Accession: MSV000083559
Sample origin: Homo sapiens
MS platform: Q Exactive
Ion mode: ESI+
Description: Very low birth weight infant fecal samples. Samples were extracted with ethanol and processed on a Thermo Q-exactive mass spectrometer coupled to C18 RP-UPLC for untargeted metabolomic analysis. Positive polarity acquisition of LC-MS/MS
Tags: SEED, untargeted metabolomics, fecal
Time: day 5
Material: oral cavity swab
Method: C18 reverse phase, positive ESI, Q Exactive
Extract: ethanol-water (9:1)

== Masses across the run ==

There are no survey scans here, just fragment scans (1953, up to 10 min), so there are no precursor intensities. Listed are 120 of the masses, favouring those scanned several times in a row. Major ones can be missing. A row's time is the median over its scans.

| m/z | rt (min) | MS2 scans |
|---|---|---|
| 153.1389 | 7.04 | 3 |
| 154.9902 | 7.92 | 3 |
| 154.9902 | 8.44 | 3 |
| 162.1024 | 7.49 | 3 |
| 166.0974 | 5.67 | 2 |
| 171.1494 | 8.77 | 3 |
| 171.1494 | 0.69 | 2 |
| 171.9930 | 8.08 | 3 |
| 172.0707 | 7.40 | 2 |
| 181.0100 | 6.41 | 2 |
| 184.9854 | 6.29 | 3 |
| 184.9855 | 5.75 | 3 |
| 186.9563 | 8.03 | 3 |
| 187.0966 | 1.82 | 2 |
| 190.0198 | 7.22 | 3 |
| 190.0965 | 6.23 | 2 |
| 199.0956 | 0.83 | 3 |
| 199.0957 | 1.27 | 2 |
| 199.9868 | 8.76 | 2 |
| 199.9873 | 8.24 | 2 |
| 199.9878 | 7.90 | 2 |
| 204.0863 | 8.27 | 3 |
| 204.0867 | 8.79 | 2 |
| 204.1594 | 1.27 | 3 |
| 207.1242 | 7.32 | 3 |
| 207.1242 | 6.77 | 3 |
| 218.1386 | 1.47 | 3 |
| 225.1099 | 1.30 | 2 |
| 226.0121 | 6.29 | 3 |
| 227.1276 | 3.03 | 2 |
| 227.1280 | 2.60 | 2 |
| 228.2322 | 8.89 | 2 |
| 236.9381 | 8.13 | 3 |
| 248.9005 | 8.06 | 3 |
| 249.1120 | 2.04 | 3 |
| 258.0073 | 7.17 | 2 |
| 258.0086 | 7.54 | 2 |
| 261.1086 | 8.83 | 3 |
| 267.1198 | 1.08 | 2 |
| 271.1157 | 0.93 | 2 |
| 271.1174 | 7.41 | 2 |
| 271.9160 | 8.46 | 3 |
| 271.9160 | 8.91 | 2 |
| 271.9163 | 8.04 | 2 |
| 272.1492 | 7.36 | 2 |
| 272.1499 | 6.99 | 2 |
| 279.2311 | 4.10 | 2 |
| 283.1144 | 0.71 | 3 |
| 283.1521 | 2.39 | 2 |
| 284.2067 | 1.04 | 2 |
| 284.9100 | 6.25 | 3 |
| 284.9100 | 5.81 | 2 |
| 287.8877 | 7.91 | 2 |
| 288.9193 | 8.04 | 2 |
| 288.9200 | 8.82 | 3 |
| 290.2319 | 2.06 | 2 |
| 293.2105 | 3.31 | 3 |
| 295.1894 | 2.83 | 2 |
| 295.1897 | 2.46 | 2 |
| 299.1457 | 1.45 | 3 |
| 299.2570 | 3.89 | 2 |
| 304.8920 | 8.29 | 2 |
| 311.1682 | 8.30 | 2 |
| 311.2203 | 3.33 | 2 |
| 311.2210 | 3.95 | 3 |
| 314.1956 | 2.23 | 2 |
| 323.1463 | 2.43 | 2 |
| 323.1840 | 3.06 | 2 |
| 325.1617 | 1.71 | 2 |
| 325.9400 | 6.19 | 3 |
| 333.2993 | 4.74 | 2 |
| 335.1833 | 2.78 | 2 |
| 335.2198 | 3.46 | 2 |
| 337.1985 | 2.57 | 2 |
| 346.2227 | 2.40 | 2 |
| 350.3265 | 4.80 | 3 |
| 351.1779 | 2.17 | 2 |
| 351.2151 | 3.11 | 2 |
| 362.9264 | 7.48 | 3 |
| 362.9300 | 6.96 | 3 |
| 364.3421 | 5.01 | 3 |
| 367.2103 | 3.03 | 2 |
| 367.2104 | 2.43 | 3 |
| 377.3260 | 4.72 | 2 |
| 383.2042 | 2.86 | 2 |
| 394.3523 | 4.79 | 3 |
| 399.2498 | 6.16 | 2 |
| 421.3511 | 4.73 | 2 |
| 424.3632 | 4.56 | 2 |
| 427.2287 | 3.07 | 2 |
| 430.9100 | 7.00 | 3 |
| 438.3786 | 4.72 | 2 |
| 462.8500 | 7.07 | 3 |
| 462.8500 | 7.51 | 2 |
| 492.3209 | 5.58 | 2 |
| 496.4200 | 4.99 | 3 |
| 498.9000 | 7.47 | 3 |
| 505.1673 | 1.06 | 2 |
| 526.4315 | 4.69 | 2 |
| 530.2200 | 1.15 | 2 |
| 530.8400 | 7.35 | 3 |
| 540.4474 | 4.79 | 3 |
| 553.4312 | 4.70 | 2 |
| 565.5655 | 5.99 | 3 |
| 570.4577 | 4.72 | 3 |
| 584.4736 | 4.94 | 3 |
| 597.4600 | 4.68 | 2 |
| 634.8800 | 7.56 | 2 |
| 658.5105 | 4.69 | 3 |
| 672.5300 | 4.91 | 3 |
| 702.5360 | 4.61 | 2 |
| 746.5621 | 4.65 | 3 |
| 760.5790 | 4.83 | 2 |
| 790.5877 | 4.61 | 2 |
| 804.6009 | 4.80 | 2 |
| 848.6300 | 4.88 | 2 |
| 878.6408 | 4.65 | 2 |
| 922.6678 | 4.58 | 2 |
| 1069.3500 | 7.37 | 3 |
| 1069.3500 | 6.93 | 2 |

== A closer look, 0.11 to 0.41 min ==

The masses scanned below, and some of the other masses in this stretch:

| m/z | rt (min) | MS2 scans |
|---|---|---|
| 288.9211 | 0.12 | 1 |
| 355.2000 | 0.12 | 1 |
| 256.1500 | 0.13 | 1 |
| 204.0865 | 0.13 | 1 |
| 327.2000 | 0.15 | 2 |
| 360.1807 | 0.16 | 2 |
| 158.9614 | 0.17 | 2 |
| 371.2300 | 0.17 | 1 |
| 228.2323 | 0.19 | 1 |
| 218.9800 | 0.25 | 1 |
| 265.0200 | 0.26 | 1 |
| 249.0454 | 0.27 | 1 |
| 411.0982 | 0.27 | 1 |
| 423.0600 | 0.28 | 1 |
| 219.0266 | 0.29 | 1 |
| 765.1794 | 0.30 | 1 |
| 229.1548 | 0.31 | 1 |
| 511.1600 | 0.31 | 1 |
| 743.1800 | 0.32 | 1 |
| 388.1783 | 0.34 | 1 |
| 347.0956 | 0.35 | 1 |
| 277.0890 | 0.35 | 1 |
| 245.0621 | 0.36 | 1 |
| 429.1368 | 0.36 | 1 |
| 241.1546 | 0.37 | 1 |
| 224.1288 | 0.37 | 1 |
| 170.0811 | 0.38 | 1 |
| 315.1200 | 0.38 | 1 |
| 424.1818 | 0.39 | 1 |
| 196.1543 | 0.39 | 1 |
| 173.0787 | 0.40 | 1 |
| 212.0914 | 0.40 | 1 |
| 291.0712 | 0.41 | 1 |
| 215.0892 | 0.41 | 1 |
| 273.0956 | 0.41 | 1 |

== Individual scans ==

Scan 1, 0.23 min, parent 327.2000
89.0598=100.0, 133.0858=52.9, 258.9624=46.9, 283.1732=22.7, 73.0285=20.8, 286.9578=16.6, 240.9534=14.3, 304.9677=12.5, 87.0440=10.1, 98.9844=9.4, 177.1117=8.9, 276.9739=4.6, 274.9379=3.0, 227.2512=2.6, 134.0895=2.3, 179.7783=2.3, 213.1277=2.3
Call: Tentatively heptaethylene glycol, OCCOCCOCCOCCOCCOCCOCCO (C14H30O8, [M+H]+). Estimated probability 0.56. Class: Organooxygen compounds.
Peak assignments: 283.1732 C12H27O7+ (loss of C2H4O); 177.1117 C8H17O4+ (loss of C6H14O4); 133.0858 C6H13O3+ (loss of C8H18O5); 89.0598 C4H9O2+; 87.0440 C4H7O2+; 73.0285 C3H5O2+
Possible structures for C14H30O8 [M+H]+ (probability): heptaethylene glycol, OCCOCCOCCOCCOCCOCCOCCO 56%; none of these 44%

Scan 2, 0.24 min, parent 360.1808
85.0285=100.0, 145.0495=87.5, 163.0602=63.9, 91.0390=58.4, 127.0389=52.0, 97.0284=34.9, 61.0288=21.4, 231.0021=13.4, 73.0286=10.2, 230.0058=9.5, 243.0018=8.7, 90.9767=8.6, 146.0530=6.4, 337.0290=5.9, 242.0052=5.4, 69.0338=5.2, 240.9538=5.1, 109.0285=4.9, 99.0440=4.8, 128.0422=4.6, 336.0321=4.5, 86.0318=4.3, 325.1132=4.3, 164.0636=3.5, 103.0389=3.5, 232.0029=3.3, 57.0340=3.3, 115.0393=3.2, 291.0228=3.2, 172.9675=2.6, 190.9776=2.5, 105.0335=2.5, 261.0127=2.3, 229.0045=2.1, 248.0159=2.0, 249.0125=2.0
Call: [M+NH4]+ of C20H22O5; a weak lead is Di(propylene glycol) dibenzoate, CC(COCC(C)OC(=O)c1ccccc1)OC(=O)c1ccccc1 or something close to it. Estimated probability 0.61. Class: Benzene and substituted derivatives. A better scan would help confirm this.
Peak assignments: 163.0602 C6H11O5+ (loss of C14H15N); 145.0495 C6H9O4+; 127.0389 C6H7O3+; 109.0285 C6H5O2+; 99.0440 C5H7O2+; 97.0284 C5H5O2+; 91.0390 C3H7O3+; 85.0285 C4H5O2+; 73.0286 C3H5O2+; 69.0338 C4H5O+; 61.0288 C2H5O2+
Possible structures for C20H22O5 [M+NH4]+ (probability): Di(propylene glycol) dibenzoate, CC(COCC(C)OC(=O)c1ccccc1)OC(=O)c1ccccc1 29%; 2-(2-benzoyloxypropoxy)propyl benzoate, CC(COC(=O)c1ccccc1)OCC(C)OC(=O)c1ccccc1 15%; 2-(1-benzoyloxypropan-2-yloxy)propyl benzoate, CC(COC(=O)c1ccccc1)OC(C)COC(=O)c1ccccc1 8%; 3-(3-benzoyloxypropoxy)propyl benzoate, O=C(OCCCOCCCOC(=O)c1ccccc1)c1ccccc1 4%; none of these 44%

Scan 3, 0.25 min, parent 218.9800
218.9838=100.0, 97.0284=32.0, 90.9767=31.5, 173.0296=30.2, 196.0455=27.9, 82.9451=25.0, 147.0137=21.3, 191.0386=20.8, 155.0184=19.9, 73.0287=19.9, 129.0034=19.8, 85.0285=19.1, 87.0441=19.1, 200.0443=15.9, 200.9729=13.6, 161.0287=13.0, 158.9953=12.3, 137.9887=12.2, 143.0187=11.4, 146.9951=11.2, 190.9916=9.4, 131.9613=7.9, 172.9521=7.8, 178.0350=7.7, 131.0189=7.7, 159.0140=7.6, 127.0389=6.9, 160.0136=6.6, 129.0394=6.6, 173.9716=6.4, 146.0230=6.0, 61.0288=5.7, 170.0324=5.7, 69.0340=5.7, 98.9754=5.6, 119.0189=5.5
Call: Reads as inorganic or metal-containing ion. A better scan would help confirm this. Estimated probability 0.78.

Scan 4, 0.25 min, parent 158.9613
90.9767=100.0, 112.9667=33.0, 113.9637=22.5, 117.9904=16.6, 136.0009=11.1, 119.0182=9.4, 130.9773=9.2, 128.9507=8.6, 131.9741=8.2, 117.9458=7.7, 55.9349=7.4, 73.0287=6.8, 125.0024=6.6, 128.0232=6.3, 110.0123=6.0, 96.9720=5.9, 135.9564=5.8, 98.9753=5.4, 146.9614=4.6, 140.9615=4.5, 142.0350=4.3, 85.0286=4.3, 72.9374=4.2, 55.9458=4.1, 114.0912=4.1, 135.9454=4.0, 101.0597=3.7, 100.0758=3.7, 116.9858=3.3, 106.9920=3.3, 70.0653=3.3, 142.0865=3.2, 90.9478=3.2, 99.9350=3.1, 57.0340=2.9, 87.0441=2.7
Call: Reads as salt cluster ion. Estimated probability 0.80.

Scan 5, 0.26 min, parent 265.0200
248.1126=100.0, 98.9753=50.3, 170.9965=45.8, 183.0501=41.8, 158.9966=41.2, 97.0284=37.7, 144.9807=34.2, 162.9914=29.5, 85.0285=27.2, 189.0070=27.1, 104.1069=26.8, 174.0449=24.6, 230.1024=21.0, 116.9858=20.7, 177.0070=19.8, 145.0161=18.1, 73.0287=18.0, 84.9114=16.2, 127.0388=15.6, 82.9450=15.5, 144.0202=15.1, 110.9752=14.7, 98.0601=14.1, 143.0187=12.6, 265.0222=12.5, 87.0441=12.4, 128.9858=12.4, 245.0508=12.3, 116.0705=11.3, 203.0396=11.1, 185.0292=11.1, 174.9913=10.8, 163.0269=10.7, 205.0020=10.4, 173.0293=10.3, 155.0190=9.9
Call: Likely calcium adduct ion: CaC11H13O3S+. Estimated probability 0.55.

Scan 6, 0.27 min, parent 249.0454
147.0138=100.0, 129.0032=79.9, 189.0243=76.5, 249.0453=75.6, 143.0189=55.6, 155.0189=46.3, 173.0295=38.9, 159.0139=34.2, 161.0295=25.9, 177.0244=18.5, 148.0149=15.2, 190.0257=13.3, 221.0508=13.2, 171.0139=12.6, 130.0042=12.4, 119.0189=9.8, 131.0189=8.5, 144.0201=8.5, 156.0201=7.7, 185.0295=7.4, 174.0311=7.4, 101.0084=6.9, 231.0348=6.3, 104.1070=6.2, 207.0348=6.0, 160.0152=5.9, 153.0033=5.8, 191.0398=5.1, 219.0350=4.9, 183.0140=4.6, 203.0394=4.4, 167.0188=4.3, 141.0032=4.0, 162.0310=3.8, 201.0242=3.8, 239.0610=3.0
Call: Precursor loses CO to 221.0508, C2H4O2 to 189.0243. No confident formula. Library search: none.

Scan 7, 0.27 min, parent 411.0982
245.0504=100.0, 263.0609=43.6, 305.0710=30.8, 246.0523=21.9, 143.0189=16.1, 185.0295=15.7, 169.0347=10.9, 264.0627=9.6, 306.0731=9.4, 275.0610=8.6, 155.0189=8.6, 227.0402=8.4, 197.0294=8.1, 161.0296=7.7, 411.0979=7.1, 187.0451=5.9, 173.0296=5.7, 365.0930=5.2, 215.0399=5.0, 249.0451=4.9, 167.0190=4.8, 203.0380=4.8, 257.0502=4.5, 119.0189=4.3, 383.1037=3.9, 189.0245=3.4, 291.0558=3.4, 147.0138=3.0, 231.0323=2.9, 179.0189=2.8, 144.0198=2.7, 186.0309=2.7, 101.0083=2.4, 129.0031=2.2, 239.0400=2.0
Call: Tentative formulas, best first: C12H19N4O12+ 0.12; C19H20N2NaO5S+ 0.11. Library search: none.

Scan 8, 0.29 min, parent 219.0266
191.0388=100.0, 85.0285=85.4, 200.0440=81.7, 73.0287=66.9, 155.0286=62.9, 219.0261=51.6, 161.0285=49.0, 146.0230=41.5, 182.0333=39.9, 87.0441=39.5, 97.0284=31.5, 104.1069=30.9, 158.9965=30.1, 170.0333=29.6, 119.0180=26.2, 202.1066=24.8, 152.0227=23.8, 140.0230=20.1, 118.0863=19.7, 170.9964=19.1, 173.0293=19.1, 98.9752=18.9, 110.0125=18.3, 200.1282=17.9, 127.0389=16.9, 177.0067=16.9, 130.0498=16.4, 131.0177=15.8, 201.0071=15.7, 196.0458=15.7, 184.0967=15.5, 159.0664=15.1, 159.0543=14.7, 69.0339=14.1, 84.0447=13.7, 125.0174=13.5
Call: By mass alone: 130.0498 C5H8NO3+, 85.0285 C4H5O2+, 84.0447 C4H6NO+, 73.0287 C3H5O2+, 69.0339 C4H5O+. No confident formula. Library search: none.

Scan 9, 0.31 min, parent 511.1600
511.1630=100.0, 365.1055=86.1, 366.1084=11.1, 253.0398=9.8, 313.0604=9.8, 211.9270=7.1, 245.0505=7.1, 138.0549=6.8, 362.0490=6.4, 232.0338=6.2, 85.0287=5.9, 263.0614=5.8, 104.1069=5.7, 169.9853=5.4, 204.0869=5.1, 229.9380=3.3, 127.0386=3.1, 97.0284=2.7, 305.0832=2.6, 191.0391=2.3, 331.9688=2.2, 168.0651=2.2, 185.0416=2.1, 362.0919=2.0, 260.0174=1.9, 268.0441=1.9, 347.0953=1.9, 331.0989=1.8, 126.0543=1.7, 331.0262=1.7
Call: Tentative composition C18H32NaO15+. May be an in-source fragment. Estimated probability 0.83.
Peak assignments: 511.1630 precursor; 365.1055 C12H22NaO11+ (loss of C6H10O4); 263.0614 C6H15O11+; 245.0505 C6H13O10+; 85.0287 C4H5O2+

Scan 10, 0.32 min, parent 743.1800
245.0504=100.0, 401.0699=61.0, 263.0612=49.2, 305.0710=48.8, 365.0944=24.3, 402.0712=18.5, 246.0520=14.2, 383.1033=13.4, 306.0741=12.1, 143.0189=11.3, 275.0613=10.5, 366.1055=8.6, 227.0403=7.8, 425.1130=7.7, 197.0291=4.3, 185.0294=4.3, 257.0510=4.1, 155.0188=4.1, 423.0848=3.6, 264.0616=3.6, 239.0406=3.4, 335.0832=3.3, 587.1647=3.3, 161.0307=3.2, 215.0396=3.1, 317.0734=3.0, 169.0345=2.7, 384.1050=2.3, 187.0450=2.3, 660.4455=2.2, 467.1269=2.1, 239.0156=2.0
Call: Tentative formulas, best first: C35H35O18+ 0.46. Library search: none.

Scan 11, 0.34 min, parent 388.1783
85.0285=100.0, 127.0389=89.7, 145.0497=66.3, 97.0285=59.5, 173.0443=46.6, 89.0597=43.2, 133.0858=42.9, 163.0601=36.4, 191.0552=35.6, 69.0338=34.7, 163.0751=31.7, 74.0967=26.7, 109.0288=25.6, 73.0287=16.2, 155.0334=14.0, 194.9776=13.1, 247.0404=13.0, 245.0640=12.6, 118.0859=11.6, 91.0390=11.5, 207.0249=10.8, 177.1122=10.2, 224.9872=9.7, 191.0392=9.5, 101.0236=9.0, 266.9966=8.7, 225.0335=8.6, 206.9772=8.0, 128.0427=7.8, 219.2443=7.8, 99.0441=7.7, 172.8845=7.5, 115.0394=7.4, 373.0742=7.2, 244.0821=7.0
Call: Tentative composition C14H30NO11+. A better scan would help confirm this. Estimated probability 0.78.
Peak assignments: 206.9772 C5H3O9+; 191.0552 C7H11O6+; 177.1122 C8H17O4+; 173.0443 C7H9O5+; 163.0751 C10H11O2+; 163.0601 C6H11O5+; 155.0334 C7H7O4+; 145.0497 C6H9O4+; 133.0858 C6H13O3+; 127.0389 C6H7O3+; 115.0394 C5H7O3+; 109.0288 C6H5O2+; 101.0236 C4H5O3+; 99.0441 C5H7O2+; 97.0285 C5H5O2+; 91.0390 C3H7O3+; 89.0597 C4H9O2+; 85.0285 C4H5O2+; 73.0287 C3H5O2+; 69.0338 C4H5O+

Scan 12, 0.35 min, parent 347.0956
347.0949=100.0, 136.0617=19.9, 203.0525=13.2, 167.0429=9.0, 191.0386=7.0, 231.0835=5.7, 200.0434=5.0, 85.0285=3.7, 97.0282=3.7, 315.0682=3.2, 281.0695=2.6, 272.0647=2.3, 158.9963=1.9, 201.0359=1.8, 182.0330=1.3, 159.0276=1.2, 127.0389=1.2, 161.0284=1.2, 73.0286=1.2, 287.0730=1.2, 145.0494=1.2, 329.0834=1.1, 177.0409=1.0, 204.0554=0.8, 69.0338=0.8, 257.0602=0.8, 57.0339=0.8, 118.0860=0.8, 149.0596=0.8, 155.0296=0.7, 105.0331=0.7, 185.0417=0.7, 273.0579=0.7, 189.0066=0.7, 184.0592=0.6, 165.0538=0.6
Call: Tentative composition C12H20NaO10+. A better scan would help confirm this.

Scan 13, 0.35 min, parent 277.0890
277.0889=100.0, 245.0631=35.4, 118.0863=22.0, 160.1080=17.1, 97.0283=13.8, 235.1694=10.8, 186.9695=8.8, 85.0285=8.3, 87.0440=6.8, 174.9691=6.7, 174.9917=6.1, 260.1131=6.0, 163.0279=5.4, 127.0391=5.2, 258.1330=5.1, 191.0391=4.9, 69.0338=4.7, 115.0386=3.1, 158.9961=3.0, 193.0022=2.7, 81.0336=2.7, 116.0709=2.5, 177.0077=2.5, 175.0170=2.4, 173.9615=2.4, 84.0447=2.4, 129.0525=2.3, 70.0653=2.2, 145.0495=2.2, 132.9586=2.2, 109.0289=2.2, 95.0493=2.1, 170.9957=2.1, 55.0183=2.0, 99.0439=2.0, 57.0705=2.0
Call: Likely formula C9H18O8 ([M+Na]+, ion C9H18NaO8+).

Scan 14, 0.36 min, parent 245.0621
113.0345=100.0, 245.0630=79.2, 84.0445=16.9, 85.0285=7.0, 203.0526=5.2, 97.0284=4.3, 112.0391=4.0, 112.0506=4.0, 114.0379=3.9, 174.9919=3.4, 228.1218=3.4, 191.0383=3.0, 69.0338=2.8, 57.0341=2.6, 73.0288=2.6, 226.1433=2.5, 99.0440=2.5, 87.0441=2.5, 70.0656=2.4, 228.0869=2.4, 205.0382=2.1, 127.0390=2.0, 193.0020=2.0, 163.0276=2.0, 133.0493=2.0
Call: Tentative composition C8H14NaO7+. A better scan would help confirm this. Some main peaks are unassigned, so the spectrum may be mixed.

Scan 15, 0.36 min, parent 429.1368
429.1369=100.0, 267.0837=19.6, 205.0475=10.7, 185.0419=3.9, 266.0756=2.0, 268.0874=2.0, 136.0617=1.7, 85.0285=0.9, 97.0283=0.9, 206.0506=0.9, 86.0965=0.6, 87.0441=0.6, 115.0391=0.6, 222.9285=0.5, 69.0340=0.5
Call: [M+Na]+ of C17H26O11; a weak lead is COc1cc(C(O)C(O)CO)cc(OC)c1OC1OC(CO)C(O)C(O)C1O or something close to it. Estimated probability 0.69. Class: Organooxygen compounds.
Peak assignments: 429.1369 precursor; 267.0837 C11H16NaO6+ (loss of C6H10O5); 266.0756 C11H15NaO6+•; 205.0475 C9H10NaO4+; 185.0419 C6H10NaO5+; 97.0283 C5H5O2+; 85.0285 C4H5O2+

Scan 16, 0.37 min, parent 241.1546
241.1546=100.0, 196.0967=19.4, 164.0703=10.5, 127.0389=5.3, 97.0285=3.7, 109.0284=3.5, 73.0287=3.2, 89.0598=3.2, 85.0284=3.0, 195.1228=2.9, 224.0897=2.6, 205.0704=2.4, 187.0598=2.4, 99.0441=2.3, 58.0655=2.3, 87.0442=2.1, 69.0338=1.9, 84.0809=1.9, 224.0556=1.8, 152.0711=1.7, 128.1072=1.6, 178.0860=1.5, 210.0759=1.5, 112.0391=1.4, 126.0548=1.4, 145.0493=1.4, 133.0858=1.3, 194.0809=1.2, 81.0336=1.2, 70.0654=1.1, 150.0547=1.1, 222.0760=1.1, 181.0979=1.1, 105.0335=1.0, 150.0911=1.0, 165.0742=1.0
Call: Tentative composition C12H21N2O3+. Estimated probability 0.78.
Peak assignments: 241.1546 precursor; 196.0967 C10H14NO3+ (loss of C2H7N); 181.0979 C9H13N2O2+ (loss of C3H8O); 178.0860 C10H12NO2+; 164.0703 C9H10NO2+; 152.0711 C8H10NO2+ (loss of C4H11NO); 150.0911 C9H12NO+ (loss of C3H9NO2); 128.1072 C7H14NO+ (loss of C5H7NO2); 127.0389 C6H7O3+ (loss of C6H14N2); 126.0548 C6H8NO2+ (loss of C6H13NO); 112.0391 C5H6NO2+ (loss of C7H15NO); 109.0284 C6H5O2+ (loss of C6H16N2O); 105.0335 C7H5O+; 99.0441 C5H7O2+ (loss of C7H14N2O); 97.0285 C5H5O2+ (loss of C7H16N2O); 87.0442 C4H7O2+ (loss of C8H14N2O); 85.0284 C4H5O2+ (loss of C8H16N2O); 84.0809 C5H10N+ (loss of C7H11NO3); 81.0336 C5H5O+ (loss of C7H16N2O2); 73.0287 C3H5O2+ (loss of C9H16N2O); 70.0654 C4H8N+ (loss of C8H13NO3); 69.0338 C4H5O+ (loss of C8H16N2O2); 58.0655 C3H8N+ (loss of C9H13NO3)

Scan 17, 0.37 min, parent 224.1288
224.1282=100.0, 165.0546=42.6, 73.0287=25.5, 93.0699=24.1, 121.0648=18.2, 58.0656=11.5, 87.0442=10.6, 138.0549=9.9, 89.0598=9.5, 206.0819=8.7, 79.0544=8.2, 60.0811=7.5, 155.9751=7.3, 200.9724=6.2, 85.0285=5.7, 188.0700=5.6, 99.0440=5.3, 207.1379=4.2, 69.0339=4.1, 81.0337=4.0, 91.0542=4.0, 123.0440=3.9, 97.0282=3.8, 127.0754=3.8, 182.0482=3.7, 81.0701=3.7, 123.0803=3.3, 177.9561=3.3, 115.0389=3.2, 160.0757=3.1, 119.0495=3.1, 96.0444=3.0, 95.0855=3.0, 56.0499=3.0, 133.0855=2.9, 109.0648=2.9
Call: Tentative composition C12H18NO3+. Estimated probability 0.59.
Peak assignments: 224.1282 precursor; 165.0546 C9H9O3+ (loss of C3H9N); 160.0757 C10H10NO+; 138.0549 C7H8NO2+ (loss of C5H10O); 127.0754 C7H11O2+ (loss of C5H7NO); 123.0803 C8H11O+ (loss of C4H7NO2); 123.0440 C7H7O2+ (loss of C5H11NO); 121.0648 C8H9O+ (loss of C4H9NO2); 119.0495 C8H7O+ (loss of C4H11NO2); 115.0389 C5H7O3+ (loss of C7H11N); 109.0648 C7H9O+ (loss of C5H9NO2); 99.0440 C5H7O2+ (loss of C7H11NO); 97.0282 C5H5O2+ (loss of C7H13NO); 96.0444 C5H6NO+ (loss of C7H12O2); 95.0855 C7H11+ (loss of C5H7NO3); 93.0699 C7H9+ (loss of C5H9NO3); 91.0542 C7H7+ (loss of C5H11NO3); 87.0442 C4H7O2+ (loss of C8H11NO); 85.0285 C4H5O2+ (loss of C8H13NO); 81.0701 C6H9+ (loss of C6H9NO3); 81.0337 C5H5O+ (loss of C7H13NO2); 79.0544 C6H7+ (loss of C6H11NO3); 73.0287 C3H5O2+ (loss of C9H13NO); 69.0339 C4H5O+ (loss of C8H13NO2); 60.0811 C3H10N+ (loss of C9H8O3); 58.0656 C3H8N+ (loss of C9H10O3); 56.0499 C3H6N+ (loss of C9H12O3)

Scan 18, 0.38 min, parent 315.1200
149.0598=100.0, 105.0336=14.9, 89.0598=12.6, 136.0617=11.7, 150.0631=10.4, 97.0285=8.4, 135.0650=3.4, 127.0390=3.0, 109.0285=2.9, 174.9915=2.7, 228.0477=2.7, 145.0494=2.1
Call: By mass alone: 89.0598 C4H9O2+. No confident formula. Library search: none.

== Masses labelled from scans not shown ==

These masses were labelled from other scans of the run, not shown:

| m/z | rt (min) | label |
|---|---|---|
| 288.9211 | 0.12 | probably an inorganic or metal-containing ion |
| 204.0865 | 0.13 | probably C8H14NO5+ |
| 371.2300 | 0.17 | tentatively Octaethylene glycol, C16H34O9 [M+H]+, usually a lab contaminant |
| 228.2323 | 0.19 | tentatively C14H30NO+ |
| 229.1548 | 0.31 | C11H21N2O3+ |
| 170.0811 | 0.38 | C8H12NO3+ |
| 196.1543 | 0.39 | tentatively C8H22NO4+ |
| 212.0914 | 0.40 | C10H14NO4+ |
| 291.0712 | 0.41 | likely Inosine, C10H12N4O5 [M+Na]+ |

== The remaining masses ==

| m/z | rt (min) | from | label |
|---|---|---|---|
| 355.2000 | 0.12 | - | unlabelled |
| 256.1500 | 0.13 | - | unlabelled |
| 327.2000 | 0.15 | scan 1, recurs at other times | tentatively heptaethylene glycol, C14H30O8 [M+H]+, usually a lab contaminant (perhaps background, or a peak's tail) |
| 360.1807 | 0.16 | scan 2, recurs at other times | tentatively Di(propylene glycol) dibenzoate or an isomer, C20H22O5 [M+NH4]+, usually a lab contaminant (perhaps background, or a peak's tail) |
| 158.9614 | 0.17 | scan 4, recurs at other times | probably a salt cluster ion (perhaps background, or a peak's tail) |
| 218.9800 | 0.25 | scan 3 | probably an inorganic or metal-containing ion |
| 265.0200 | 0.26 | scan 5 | probably a calcium adduct ion |
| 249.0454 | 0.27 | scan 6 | unlabelled |
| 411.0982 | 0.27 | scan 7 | unlabelled |
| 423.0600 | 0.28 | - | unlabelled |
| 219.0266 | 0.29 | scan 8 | unlabelled |
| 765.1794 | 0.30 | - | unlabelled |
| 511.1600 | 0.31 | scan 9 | tentatively C18H32NaO15+ |
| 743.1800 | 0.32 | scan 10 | unlabelled |
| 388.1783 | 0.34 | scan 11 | tentatively C14H30NO11+ |
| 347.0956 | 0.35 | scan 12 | tentatively C12H20NaO10+ |
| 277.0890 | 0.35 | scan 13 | probably C9H18O8 [M+Na]+ |
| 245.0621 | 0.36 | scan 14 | tentatively C8H14NaO7+ (the spectrum may be mixed) |
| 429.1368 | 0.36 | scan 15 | tentatively COc1cc(C(O)C(O)CO)cc(OC)c1OC1OC(CO)C(O)C(O)C1O or an isomer, C17H26O11 [M+Na]+ |
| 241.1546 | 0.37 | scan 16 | tentatively C12H21N2O3+ |
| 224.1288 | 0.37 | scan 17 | tentatively C12H18NO3+ |
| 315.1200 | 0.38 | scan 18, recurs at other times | unlabelled (perhaps background, or a peak's tail) |
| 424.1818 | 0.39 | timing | probably [M+NH4]+ of the molecule that gives 429.1368 (C17H26O11) |
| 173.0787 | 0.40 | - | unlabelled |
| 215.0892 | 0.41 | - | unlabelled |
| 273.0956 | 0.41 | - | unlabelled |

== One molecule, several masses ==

- At 0.36 min, 2 masses probably come from one molecule, tentatively COc1cc(C(O)C(O)CO)cc(OC)c1OC1OC(CO)C(O)C(O)C1O or an isomer (C17H26O11): 429.1368 [M+Na]+ and 424.1818 [M+NH4]+.